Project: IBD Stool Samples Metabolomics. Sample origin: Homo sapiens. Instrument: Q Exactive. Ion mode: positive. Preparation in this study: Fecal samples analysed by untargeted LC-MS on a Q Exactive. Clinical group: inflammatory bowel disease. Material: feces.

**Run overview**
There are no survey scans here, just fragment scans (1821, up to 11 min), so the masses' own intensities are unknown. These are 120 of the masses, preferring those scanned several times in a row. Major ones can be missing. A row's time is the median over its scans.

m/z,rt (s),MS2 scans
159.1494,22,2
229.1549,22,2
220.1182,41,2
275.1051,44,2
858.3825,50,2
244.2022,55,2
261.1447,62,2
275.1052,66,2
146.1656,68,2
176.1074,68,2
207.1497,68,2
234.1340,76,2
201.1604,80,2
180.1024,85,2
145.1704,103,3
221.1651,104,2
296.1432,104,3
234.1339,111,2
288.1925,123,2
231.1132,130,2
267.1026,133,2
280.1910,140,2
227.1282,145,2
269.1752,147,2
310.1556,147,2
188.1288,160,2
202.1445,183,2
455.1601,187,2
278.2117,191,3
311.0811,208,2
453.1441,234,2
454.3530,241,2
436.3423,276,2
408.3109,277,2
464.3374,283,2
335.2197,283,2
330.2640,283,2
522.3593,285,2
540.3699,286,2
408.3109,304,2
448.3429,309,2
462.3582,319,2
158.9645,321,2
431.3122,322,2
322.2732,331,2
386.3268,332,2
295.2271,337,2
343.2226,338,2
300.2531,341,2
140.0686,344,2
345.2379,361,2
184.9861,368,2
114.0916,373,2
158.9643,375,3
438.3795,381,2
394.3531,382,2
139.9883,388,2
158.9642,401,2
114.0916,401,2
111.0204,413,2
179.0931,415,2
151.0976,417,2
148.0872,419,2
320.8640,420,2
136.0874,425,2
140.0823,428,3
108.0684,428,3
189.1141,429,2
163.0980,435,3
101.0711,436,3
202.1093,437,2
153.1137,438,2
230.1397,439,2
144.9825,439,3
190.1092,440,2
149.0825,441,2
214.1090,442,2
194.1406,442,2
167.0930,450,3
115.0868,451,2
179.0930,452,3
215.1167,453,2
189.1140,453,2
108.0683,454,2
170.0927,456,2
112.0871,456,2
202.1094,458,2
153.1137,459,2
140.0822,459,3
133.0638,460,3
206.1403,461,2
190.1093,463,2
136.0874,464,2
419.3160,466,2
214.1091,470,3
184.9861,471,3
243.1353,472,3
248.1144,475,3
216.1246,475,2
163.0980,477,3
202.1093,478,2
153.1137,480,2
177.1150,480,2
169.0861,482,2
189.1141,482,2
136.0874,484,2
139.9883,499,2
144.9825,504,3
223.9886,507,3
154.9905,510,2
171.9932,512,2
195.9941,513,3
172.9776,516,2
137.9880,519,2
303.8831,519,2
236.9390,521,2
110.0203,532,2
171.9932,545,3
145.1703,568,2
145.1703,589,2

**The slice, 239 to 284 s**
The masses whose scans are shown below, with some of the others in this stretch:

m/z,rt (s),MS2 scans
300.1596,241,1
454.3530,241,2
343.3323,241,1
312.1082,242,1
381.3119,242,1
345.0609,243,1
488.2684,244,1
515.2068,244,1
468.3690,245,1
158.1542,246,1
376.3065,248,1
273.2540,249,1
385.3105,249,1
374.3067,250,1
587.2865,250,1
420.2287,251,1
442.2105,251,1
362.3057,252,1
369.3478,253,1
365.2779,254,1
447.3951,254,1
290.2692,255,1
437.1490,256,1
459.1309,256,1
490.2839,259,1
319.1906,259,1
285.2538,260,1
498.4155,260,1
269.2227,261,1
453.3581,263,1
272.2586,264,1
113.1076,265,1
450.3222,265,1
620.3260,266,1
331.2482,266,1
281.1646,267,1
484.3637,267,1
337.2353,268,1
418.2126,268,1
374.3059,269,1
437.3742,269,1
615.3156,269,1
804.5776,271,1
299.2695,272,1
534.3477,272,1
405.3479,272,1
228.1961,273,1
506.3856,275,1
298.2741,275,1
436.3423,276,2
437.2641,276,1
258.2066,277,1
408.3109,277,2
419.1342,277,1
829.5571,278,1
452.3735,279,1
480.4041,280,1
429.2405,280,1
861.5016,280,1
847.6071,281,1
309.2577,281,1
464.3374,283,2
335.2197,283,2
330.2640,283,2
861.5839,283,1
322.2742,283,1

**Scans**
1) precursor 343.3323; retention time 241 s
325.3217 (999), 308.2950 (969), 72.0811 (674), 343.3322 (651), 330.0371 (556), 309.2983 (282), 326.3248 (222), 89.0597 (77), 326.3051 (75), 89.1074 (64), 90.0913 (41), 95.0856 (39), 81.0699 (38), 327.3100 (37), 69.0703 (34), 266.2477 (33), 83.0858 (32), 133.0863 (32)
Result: Formula only (level 4): C20H42N2O2, [M+H]+.
Annotated peaks: 72.0811 C4H10N+; 89.1074 C4H13N2+; 90.0913 C4H12NO+; 308.2950 C20H38NO+ (H2O + NH3 lost); 325.3217 C20H41N2O+ (H2O lost); 326.3051 C20H40NO2+ (NH3 lost); 343.3322 C20H43N2O2+ (precursor)

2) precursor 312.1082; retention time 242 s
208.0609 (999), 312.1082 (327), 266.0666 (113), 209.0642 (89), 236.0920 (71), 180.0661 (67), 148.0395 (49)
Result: Best ion formula, uncertain: C14H18NO7+.
Annotated peaks: 148.0395 C8H6NO2+ (C6H12O5 lost); 180.0661 C9H10NO3+ (C5H8O4 lost); 208.0609 C10H10NO4+ (C4H8O3 lost); 236.0920 C12H14NO4+ (C2H4O3 lost); 266.0666 C12H12NO6+ (C2H6O lost); 312.1082 C14H18NO7+ (precursor)

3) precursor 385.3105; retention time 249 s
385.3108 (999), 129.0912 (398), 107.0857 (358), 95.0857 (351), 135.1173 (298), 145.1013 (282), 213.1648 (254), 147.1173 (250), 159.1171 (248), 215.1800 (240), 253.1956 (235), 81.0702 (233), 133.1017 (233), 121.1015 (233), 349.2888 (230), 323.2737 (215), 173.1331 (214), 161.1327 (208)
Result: Ion formula C26H41O2+; adduct and structure open. Class: Steroids and steroid derivatives.
Annotated peaks: 81.0702 C6H9+; 95.0857 C7H11+; 107.0857 C8H11+; 121.1015 C9H13+; 129.0912 C7H13O2+; 133.1017 C10H13+; 135.1173 C10H15+; 145.1013 C11H13+; 147.1173 C11H15+; 159.1171 C12H15+; 161.1327 C12H17+; 173.1331 C13H17+; 213.1648 C16H21+ (C10H20O2 lost); 215.1800 C16H23+ (C10H18O2 lost); 253.1956 C19H25+ (C7H16O2 lost); 323.2737 C24H35+ (C2H6O2 lost); 349.2888 C26H37+ (2 H2O lost); 385.3108 C26H41O2+ (precursor)

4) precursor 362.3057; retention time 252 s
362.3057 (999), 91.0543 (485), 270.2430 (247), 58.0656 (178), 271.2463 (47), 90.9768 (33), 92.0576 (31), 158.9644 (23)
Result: Ion formula C23H40NO2+; adduct and structure open. Class: Benzene and substituted derivatives.
Annotated peaks: 58.0656 C3H8N+; 91.0543 C7H7+; 270.2430 C16H32NO2+ (C7H8 lost); 362.3057 C23H40NO2+ (precursor)

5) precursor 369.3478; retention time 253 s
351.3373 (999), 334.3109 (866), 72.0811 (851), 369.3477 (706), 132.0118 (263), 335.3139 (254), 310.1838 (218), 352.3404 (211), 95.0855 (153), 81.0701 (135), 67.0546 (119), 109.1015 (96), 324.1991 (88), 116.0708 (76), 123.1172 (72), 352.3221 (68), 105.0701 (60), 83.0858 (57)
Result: Tentatively the lipid FA 18:1;O amide of putrescine (C22H44N2O2, [M+H]+).
Annotated peaks: 67.0546 C5H7+; 72.0811 C4H10N+; 81.0701 C6H9+; 83.0858 C6H11+; 95.0855 C7H11+; 105.0701 C8H9+; 109.1015 C8H13+; 116.0708 C5H10NO2+; 123.1172 C9H15+; 334.3109 C22H40NO+ (H2O + NH3 lost); 351.3373 C22H43N2O+ (H2O lost); 352.3221 C22H42NO2+ (NH3 lost); 369.3477 C22H45N2O2+ (precursor)

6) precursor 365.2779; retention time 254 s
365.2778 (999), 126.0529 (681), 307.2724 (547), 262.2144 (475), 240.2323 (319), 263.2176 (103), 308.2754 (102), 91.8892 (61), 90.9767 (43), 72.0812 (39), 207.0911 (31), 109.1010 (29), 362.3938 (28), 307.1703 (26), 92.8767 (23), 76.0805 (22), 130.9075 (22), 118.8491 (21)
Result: Lauramidopropyl betaine, CCCCCCCCCCCC(=O)NCCC[N+](C)(C)CC(=O)[O-] or a close isomer (C19H38N2O3, [M+Na]+). Class: Carboxylic acids and derivatives.
Annotated peaks: 72.0812 C4H10N+; 109.1010 C8H13+; 126.0529 C4H9NNaO2+; 240.2323 C15H30NO+ (C4H8NNaO2 lost); 262.2144 C15H29NNaO+ (C4H9NO2 lost); 307.2724 C17H36N2NaO+ (C2H2O2 lost); 365.2778 C19H38N2NaO3+ (precursor)

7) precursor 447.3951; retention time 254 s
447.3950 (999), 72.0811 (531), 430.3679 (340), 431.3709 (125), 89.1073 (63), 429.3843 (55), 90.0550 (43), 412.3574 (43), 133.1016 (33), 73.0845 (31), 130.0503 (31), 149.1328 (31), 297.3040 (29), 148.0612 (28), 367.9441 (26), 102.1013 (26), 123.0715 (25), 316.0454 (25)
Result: Likely formula C28H50N2O2 ([M+H]+, ion C28H51N2O2+).
Annotated peaks: 72.0811 C4H10N+; 89.1073 C4H13N2+; 90.0550 C3H8NO2+; 133.1016 C10H13+; 149.1328 C11H17+; 412.3574 C28H46NO+ (H2O + NH3 lost); 429.3843 C28H49N2O+ (H2O lost); 430.3679 C28H48NO2+ (NH3 lost); 447.3950 C28H51N2O2+ (precursor)

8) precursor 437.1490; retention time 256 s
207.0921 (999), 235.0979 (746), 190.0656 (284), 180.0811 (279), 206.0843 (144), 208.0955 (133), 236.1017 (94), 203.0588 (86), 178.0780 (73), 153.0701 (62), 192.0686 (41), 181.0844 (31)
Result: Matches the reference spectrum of Losartan carboxylic acid. Formula C22H21ClN6O2, ion [M+H]+, structure CCCCc1nc(Cl)c(C(=O)O)n1Cc1ccc(-c2ccccc2-c2nn[nH]n2)cc1. Compound class: Benzenoids / Benzene and substituted derivatives.
Annotated peaks: 153.0701 C12H9+; 180.0811 C13H10N+; 190.0656 C14H8N+; 203.0588 C8H12ClN2O2+; 206.0843 C14H10N2+•; 207.0921 C14H11N2+; 235.0979 C14H11N4+

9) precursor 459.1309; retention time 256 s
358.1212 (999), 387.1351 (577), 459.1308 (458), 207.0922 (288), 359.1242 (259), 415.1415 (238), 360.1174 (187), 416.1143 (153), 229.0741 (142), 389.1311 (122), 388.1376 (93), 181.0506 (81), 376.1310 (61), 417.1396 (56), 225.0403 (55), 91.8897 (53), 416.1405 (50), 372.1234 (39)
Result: Comes out with scan 8, and together they fit one molecule, C22H21ClN6O2, as [M+H]+ there and [M+Na]+ here. [M+Na]+ of C22H21ClN6O2: Losartan carboxylic acid, CCCCc1nc(Cl)c(C(=O)O)n1Cc1ccc(-c2ccccc2-c2nn[nH]n2)cc1.
Annotated peaks: 376.1310 C19H20ClN5Na+ (C3HNO2 lost); 415.1415 C21H21ClN6Na+ (CO2 lost); 459.1308 C22H21ClN6NaO2+ (precursor)
Possible structures for C22H21ClN6O2 [M+Na]+ (probability): Losartan carboxylic acid, CCCCc1nc(Cl)c(C(=O)O)n1Cc1ccc(-c2ccccc2-c2nn[nH]n2)cc1: 99%; none of these: 1%

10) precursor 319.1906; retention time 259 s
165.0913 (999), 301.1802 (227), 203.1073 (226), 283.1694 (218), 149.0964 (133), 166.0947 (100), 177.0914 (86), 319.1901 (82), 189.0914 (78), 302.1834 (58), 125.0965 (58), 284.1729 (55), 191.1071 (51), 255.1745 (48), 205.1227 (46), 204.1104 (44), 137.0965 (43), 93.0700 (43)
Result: Ion formula C19H27O4+; adduct and structure open.
Annotated peaks: 93.0700 C7H9+; 125.0965 C8H13O+ (C11H14O3 lost); 137.0965 C9H13O+ (C10H14O3 lost); 149.0964 C10H13O+ (C9H14O3 lost); 165.0913 C10H13O2+ (C9H14O2 lost); 177.0914 C11H13O2+ (C8H14O2 lost); 189.0914 C12H13O2+ (C7H14O2 lost); 191.1071 C12H15O2+ (C7H12O2 lost); 203.1073 C13H15O2+ (C6H12O2 lost); 205.1227 C13H17O2+ (C6H10O2 lost); 255.1745 C18H23O+ (CH2O2 + H2O lost); 283.1694 C19H23O2+ (2 H2O lost); 301.1802 C19H25O3+ (H2O lost); 319.1901 C19H27O4+ (precursor)

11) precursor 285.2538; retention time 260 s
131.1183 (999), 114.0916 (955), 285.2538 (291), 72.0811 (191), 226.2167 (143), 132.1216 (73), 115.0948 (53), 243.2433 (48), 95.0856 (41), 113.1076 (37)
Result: Likely formula C16H32N2O2 ([M+H]+, ion C16H33N2O2+).
Annotated peaks: 72.0811 C4H10N+; 95.0856 C7H11+ (C9H22N2O2 lost); 114.0916 C6H12NO+ (C10H21NO lost); 131.1183 C6H15N2O+ (C10H18O lost); 226.2167 C14H28NO+ (C2H5NO lost); 243.2433 C14H31N2O+ (C2H2O lost); 285.2538 C16H33N2O2+ (precursor)
Possible structures for C16H32N2O2 [M+H]+ (probability): CCCCCCCCCC(=O)NCCCCNC(C)=O (in silico): 21%; none of these: 79%

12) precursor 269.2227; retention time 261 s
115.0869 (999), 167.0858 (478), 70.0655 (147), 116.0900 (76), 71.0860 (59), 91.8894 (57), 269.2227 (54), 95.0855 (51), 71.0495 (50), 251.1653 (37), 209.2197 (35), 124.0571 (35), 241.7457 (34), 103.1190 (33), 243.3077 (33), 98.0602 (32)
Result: Likely formula C15H28N2O2 ([M+H]+, ion C15H29N2O2+). Class: Carboxylic acids and derivatives.
Annotated peaks: 70.0655 C4H8N+ (C11H21NO2 lost); 71.0495 C4H7O+ (C11H22N2O lost); 71.0860 C5H11+ (C10H18N2O2 lost); 95.0855 C7H11+ (C8H18N2O2 lost); 115.0869 C5H11N2O+ (C10H18O lost); 269.2227 C15H29N2O2+ (precursor)

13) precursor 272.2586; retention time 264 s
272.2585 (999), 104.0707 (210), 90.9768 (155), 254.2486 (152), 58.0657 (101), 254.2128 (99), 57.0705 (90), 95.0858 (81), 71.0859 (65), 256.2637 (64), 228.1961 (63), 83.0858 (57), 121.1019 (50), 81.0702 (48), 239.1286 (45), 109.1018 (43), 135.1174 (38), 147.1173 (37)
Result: Ion formula C16H34NO2+; adduct and structure open.
Annotated peaks: 57.0705 C4H9+; 58.0657 C3H8N+; 71.0859 C5H11+; 81.0702 C6H9+; 83.0858 C6H11+ (C10H23NO2 lost); 95.0858 C7H11+; 104.0707 C4H10NO2+ (C12H24 lost); 109.1018 C8H13+; 121.1019 C9H13+; 135.1174 C10H15+; 147.1173 C11H15+; 228.1961 C13H26NO2+ (C3H8 lost); 254.2486 C16H32NO+ (H2O lost); 272.2585 C16H34NO2+ (precursor)
Possible structures for C16H33NO2 [M+H]+ (probability): 2-(Dodecyldimethylammonio)acetate, CCCCCCCCCCCC[N+](C)(C)CC(=O)[O-]: 8%; none of these: 92%

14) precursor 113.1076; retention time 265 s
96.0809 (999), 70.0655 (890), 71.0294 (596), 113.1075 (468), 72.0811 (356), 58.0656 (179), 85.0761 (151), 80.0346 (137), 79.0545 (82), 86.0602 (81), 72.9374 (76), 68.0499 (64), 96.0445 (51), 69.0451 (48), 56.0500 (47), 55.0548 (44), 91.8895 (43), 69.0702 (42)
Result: Ion formula C6H13N2+; adduct and structure open.
Annotated peaks: 55.0548 C4H7+ (C2H6N2 lost); 56.0500 C3H6N+ (C3H7N lost); 58.0656 C3H8N+ (C3H5N lost); 68.0499 C4H6N+ (C2H7N lost); 69.0451 C3H5N2+ (C3H8 lost); 69.0702 C5H9+ (CH4N2 lost); 70.0655 C4H8N+ (C2H5N lost); 72.0811 C4H10N+ (C2H3N lost); 85.0761 C4H9N2+ (C2H4 lost); 96.0809 C6H10N+ (NH3 lost); 113.1075 C6H13N2+ (precursor)

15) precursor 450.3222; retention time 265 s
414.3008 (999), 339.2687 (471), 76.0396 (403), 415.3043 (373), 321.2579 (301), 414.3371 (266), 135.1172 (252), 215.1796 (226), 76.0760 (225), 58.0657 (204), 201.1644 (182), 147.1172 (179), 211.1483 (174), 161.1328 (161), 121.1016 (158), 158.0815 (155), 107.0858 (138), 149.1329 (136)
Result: C26H43NO5, [M+H]+: Glycoursodeoxycholic acid or an isomer (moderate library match). CC(CCC(=O)NCC(=O)O)C1CCC2C3C(O)CC4CC(O)CCC4(C)C3CCC12C Alternative with the same formula: glycodeoxycholic acid (CC(CCC(=O)NCC(=O)O)C1CCC2C3CCC4CC(O)CCC4(C)C3CC(O)C12C). Class: Steroids and steroid derivatives.
Annotated peaks: 76.0396 C2H6NO2+; 107.0858 C8H11+; 121.1016 C9H13+; 135.1172 C10H15+; 147.1172 C11H15+; 149.1329 C11H17+; 158.0815 C7H12NO3+; 161.1328 C12H17+; 201.1644 C15H21+; 211.1483 C16H19+; 215.1796 C16H23+; 321.2579 C24H33+; 339.2687 C24H35O+; 414.3008 C26H40NO3+ (2 H2O lost)

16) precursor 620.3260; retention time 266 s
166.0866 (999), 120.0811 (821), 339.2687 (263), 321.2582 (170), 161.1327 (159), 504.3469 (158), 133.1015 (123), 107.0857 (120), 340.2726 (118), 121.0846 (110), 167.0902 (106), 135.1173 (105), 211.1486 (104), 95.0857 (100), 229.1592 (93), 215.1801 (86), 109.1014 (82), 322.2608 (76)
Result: Likely formula C33H49NO8S ([M+H]+, ion C33H50NO8S+). Class: Steroids and steroid derivatives.
Annotated peaks: 95.0857 C7H11+; 107.0857 C8H11+; 109.1014 C8H13+; 120.0811 C8H10N+; 133.1015 C10H13+; 135.1173 C10H15+; 161.1327 C12H17+; 166.0866 C9H12NO2+; 211.1486 C16H19+; 215.1801 C16H23+; 229.1592 C16H21O+; 321.2582 C24H33+; 339.2687 C24H35O+; 504.3469 C30H48O6+•
Possible structures for C33H49NO8S [M+H]+ (probability): CC(CCC(=O)NC(Cc1ccccc1)C(=O)O)C1CCC2C3CCC4CC(OS(=O)(=O)O)CCC4(C)C3CC(O)C12C (in silico): 19%; none of these: 81%

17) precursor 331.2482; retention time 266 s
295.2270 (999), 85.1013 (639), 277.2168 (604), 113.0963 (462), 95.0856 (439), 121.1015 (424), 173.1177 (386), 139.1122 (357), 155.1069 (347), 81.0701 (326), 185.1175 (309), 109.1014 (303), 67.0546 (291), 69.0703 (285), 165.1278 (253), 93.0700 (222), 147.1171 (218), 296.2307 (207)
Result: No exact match. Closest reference: FA 18:1;O2 ([M+H]+ 315.2530), shifted by +15.9949 (+O). Ion C18H35O5+, neutral C18H34O5. The formula is firmer than the structure.
Annotated peaks: 67.0546 C5H7+; 69.0703 C5H9+; 81.0701 C6H9+; 85.1013 C6H13+; 93.0700 C7H9+; 95.0856 C7H11+; 109.1014 C8H13+; 113.0963 C7H13O+; 121.1015 C9H13+; 139.1122 C9H15O+ (C9H20O4 lost); 147.1171 C11H15+; 165.1278 C11H17O+; 277.2168 C18H29O2+ (3 H2O lost); 295.2270 C18H31O3+ (2 H2O lost)

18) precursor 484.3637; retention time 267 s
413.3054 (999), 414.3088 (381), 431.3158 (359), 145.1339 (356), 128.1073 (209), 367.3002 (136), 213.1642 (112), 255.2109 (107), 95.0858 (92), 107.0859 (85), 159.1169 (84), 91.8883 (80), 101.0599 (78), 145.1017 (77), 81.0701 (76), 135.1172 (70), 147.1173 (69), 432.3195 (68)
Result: Ion formula C27H50NO6+; adduct and structure open. Class: Steroids and steroid derivatives.
Annotated peaks: 81.0701 C6H9+; 95.0858 C7H11+; 101.0599 C5H9O2+; 107.0859 C8H11+; 135.1172 C10H15+; 145.1017 C11H13+; 147.1173 C11H15+; 159.1169 C12H15+; 213.1642 C16H21+; 255.2109 C19H27+; 367.3002 C26H39O+; 413.3054 C27H41O3+; 431.3158 C27H43O4+ (2 H2O + NH3 lost)

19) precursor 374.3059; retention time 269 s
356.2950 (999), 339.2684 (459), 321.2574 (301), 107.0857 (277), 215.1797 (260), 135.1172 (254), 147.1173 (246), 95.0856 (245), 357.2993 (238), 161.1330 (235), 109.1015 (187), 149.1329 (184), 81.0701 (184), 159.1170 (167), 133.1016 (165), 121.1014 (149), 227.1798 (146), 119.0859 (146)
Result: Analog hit: glycodeoxycholic acid | CC(CCC(=O)NCC(=O)O)C1CCC2C3CCC4CC(O)CCC4(C)C3CC(O)C12C | [M+H-H2O]+ | delta -58.0055 | -C2H2O2. That gives C24H40NO2+. The formula is firmer than the structure.
Annotated peaks: 107.0857 C8H11+; 109.1015 C8H13+; 121.1014 C9H13+; 133.1016 C10H13+; 135.1172 C10H15+; 147.1173 C11H15+; 149.1329 C11H17+; 159.1170 C12H15+; 161.1330 C12H17+; 215.1797 C16H23+ (C8H17NO2 lost); 227.1798 C17H23+ (C7H17NO2 lost); 321.2574 C24H33+ (2 H2O + NH3 lost); 339.2684 C24H35O+ (H2O + NH3 lost); 356.2950 C24H38NO+ (H2O lost)

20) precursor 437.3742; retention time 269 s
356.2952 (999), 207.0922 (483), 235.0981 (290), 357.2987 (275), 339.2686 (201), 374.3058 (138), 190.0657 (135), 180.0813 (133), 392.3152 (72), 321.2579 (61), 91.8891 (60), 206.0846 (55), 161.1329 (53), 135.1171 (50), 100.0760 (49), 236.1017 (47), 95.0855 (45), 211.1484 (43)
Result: [M+NH4]+ of C26H45NO3; probably CC(CCC(=O)N(C)C)C1CCC2C3CCC4CC(O)CCC4(C)C3CC(O)C12C or a near isomer.

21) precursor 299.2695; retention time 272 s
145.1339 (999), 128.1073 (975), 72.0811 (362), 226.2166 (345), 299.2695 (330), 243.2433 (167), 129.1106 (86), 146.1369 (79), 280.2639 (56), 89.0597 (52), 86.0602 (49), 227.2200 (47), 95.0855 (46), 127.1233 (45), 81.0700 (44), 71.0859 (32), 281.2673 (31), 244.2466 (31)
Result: Likely formula C17H34N2O2 ([M+H]+, ion C17H35N2O2+).
Annotated peaks: 72.0811 C4H10N+; 81.0700 C6H9+; 86.0602 C4H8NO+; 95.0855 C7H11+; 127.1233 C7H15N2+ (C10H20O2 lost); 128.1073 C7H14NO+ (C10H21NO lost); 145.1339 C7H17N2O+ (C10H18O lost); 226.2166 C14H28NO+ (C3H7NO lost); 243.2433 C14H31N2O+ (C3H4O lost); 299.2695 C17H35N2O2+ (precursor)
Possible structures for C17H34N2O2 [M+H]+ (probability): CCCCCCCCCC(=O)NCCCCCNC(C)=O (in silico): 20%; none of these: 80%

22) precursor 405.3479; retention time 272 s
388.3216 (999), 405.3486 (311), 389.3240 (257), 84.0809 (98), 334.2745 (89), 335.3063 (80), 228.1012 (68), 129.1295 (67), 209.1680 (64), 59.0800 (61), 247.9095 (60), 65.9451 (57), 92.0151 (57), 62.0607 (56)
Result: Ion formula C25H45N2O2+; adduct and structure open.
Annotated peaks: 62.0607 C2H8NO+; 84.0809 C5H10N+; 334.2745 C21H36NO2+ (C4H9N lost); 335.3063 C21H39N2O+ (C4H6O lost); 388.3216 C25H42NO2+ (NH3 lost); 405.3486 C25H45N2O2+ (precursor)

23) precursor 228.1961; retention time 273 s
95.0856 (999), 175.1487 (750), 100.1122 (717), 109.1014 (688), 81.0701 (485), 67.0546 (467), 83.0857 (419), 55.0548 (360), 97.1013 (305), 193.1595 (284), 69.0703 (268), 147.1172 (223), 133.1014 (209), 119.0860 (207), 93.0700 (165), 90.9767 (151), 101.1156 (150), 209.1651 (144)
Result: Ion formula C13H26NO2+; adduct and structure open.
Annotated peaks: 55.0548 C4H7+ (C9H19NO2 lost); 67.0546 C5H7+ (C8H19NO2 lost); 69.0703 C5H9+ (C8H17NO2 lost); 81.0701 C6H9+ (C7H17NO2 lost); 83.0857 C6H11+ (C7H15NO2 lost); 93.0700 C7H9+; 95.0856 C7H11+ (C6H15NO2 lost); 97.1013 C7H13+ (C6H13NO2 lost); 100.1122 C6H14N+ (C7H12O2 lost); 109.1014 C8H13+ (C5H13NO2 lost); 119.0860 C9H11+; 133.1014 C10H13+; 147.1172 C11H15+; 175.1487 C13H19+ (2 H2O + NH3 lost); 193.1595 C13H21O+ (H2O + NH3 lost)

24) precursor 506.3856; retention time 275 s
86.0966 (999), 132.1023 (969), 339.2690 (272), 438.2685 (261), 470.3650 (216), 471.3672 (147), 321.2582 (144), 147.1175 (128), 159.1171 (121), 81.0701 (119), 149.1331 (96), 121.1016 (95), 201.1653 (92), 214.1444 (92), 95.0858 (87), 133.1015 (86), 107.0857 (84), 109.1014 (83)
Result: Likely formula C30H51NO5 ([M+H]+, ion C30H52NO5+). Class: Steroids and steroid derivatives.
Annotated peaks: 81.0701 C6H9+; 86.0966 C5H12N+; 95.0858 C7H11+; 107.0857 C8H11+; 109.1014 C8H13+; 121.1016 C9H13+; 132.1023 C6H14NO2+; 133.1015 C10H13+; 147.1175 C11H15+; 149.1331 C11H17+; 159.1171 C12H15+; 214.1444 C11H20NO3+; 470.3650 C30H48NO3+ (2 H2O lost)

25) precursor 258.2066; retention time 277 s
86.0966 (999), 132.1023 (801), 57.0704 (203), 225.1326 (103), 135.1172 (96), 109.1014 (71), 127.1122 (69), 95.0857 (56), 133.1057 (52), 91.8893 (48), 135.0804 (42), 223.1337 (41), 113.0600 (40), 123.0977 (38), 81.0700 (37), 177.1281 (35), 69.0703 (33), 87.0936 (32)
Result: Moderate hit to Leu-C8:0, CCCCCCCC(=O)NC(CC(C)C)C(=O)O; C14H27NO3 as [M+H]+. The formula is firmer than the structure.
Annotated peaks: 57.0704 C4H9+; 69.0703 C5H9+ (C9H19NO3 lost); 86.0966 C5H12N+ (C9H16O3 lost); 109.1014 C8H13+ (C6H15NO3 lost); 127.1122 C8H15O+ (C6H13NO2 lost); 132.1023 C6H14NO2+ (C8H14O lost)

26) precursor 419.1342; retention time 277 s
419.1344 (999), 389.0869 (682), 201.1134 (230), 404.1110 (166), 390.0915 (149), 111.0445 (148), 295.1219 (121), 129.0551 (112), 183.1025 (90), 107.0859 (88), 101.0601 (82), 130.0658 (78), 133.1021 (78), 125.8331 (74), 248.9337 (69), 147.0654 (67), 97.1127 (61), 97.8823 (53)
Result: Likely formula C21H22O9 ([M+H]+, ion C21H23O9+). Class: Flavonoids.
Annotated peaks: 101.0601 C5H9O2+; 107.0859 C8H11+; 111.0445 C6H7O2+; 129.0551 C6H9O3+; 133.1021 C10H13+; 147.0654 C6H11O4+; 183.1025 C10H15O3+; 201.1134 C10H17O4+; 389.0869 C19H17O9+ (C2H6 lost); 404.1110 C20H20O9+•; 419.1344 C21H23O9+ (precursor)
Possible structures for C21H22O9 [M+H]+ (probability): Gardenin A, COc1cc(-c2cc(=O)c3c(O)c(OC)c(OC)c(OC)c3o2)cc(OC)c1OC: 9%; Natsudaidain, COc1ccc(-c2oc3c(OC)c(OC)c(OC)c(OC)c3c(=O)c2O)cc1OC: 6%; 8-Hydroxy-3,5,7,3',4',5'-hexamethoxyflavone, COc1cc(-c2oc3c(O)c(OC)cc(OC)c3c(=O)c2OC)cc(OC)c1OC: 4%; none of these: 81%

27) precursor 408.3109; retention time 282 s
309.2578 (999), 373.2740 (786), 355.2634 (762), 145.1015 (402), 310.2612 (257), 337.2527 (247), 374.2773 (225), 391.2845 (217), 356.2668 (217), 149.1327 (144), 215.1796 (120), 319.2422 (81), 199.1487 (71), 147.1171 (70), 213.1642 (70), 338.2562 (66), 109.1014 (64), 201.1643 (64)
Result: Formula C24H38O4, ion [M+NH4]+. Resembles 12-Ketolithocholic acid (CC(CCC(=O)O)C1CCC2C3CCC4CC(O)CCC4(C)C3CC(=O)C12C) but not peak for peak; possibly an isomer. Belongs to Steroids and steroid derivatives.
Annotated peaks: 109.1014 C8H13+; 145.1015 C11H13+; 147.1171 C11H15+; 149.1327 C11H17+; 199.1487 C15H19+; 201.1643 C15H21+; 213.1642 C16H21+; 215.1796 C16H23+ (C8H19NO4 lost); 309.2578 C23H33+; 337.2527 C24H33O+; 355.2634 C24H35O2+ (2 H2O + NH3 lost); 373.2740 C24H37O3+ (H2O + NH3 lost); 391.2845 C24H39O4+ (NH3 lost)

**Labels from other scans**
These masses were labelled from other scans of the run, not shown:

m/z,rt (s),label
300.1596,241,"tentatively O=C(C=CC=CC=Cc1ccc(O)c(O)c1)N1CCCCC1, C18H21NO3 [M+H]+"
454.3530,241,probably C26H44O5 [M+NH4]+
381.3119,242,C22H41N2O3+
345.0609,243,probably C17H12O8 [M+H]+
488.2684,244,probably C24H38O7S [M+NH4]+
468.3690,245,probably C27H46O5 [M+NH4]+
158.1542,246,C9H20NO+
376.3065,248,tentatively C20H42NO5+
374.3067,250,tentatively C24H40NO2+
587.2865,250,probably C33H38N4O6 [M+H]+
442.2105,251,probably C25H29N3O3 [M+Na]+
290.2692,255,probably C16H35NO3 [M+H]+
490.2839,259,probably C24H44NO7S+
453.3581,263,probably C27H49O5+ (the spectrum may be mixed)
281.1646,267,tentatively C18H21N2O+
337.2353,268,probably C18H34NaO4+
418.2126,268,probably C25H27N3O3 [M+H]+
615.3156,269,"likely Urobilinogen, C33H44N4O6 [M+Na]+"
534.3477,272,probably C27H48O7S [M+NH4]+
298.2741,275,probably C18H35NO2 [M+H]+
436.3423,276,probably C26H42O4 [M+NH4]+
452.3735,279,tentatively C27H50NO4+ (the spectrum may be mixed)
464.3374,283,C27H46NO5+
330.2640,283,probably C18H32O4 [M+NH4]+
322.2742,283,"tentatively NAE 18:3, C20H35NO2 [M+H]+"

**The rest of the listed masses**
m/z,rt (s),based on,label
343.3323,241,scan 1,probably C20H42N2O2 [M+H]+
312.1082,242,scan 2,tentatively C14H18NO7+
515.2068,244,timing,probably [M+2Na-H]+ of the molecule that gives 488.2684 (C24H38O7S)
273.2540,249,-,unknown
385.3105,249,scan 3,C26H41O2+
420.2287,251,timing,probably [M+H]+ of the molecule that gives 442.2105 (C25H29N3O3)
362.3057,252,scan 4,C23H40NO2+
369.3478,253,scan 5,"tentatively FA 18:1;O amide of putrescine, C22H44N2O2 [M+H]+"
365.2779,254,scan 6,"Lauramidopropyl betaine or an isomer, C19H38N2O3 [M+Na]+, usually a lab contaminant"
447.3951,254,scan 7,probably C28H50N2O2 [M+H]+
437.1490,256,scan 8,"putatively Losartan carboxylic acid, C22H21ClN6O2 [M+H]+"
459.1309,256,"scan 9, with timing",probably [M+Na]+ of the molecule that gives 437.1490 (putatively Losartan carboxylic acid)
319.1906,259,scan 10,C19H27O4+
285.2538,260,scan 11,probably C16H32N2O2 [M+H]+
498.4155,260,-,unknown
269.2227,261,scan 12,probably C15H28N2O2 [M+H]+
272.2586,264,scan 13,C16H34NO2+
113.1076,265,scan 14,C6H13N2+
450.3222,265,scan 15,"tentatively Glycoursodeoxycholic acid or an isomer, C26H43NO5 [M+H]+"
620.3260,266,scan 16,probably C33H49NO8S [M+H]+
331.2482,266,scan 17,probably C18H34O5 [M+H]+
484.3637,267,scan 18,C27H50NO6+
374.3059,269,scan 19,C24H40NO2+
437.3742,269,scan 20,"likely CC(CCC(=O)N(C)C)C1CCC2C3CCC4CC(O)CCC4(C)C3CC(O)C12C or an isomer, C26H45NO3 [M+NH4]+"
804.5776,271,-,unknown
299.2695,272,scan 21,probably C17H34N2O2 [M+H]+
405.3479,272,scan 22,C25H45N2O2+
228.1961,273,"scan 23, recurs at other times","C13H26NO2+ (perhaps background, or a peak's tail)"
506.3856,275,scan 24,probably C30H51NO5 [M+H]+
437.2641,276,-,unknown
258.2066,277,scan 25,"tentatively Leu-C8:0 or an isomer, C14H27NO3 [M+H]+"
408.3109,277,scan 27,"tentatively 12-Ketolithocholic acid or an isomer, C24H38O4 [M+NH4]+"
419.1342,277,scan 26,probably C21H22O9 [M+H]+
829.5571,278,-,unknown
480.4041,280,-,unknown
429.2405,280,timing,probably [M+K]+ of the molecule that gives 408.3109 (tentatively 12-Ketolithocholic acid or an isomer)
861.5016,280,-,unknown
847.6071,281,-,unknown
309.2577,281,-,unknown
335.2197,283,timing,probably [M+Na]+ of the molecule that gives 330.2640 (C18H32O4)
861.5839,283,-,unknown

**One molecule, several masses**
- At 244 s, 2 masses probably come from one molecule, C24H38O7S: 488.2684 [M+NH4]+ and 515.2068 [M+2Na-H]+.
- At 251 s, 2 masses probably come from one molecule, C25H29N3O3: 442.2105 [M+Na]+ and 420.2287 [M+H]+.
- At 256 s, 2 masses probably come from one molecule, putatively Losartan carboxylic acid (C22H21ClN6O2): 437.1490 [M+H]+ and 459.1309 [M+Na]+.
- At 277 s, 2 masses probably come from one molecule, tentatively 12-Ketolithocholic acid or an isomer (C24H38O4): 408.3109 [M+NH4]+ and 429.2405 [M+K]+.
- At 283 s, 2 masses probably come from one molecule, C18H32O4: 330.2640 [M+NH4]+ and 335.2197 [M+Na]+.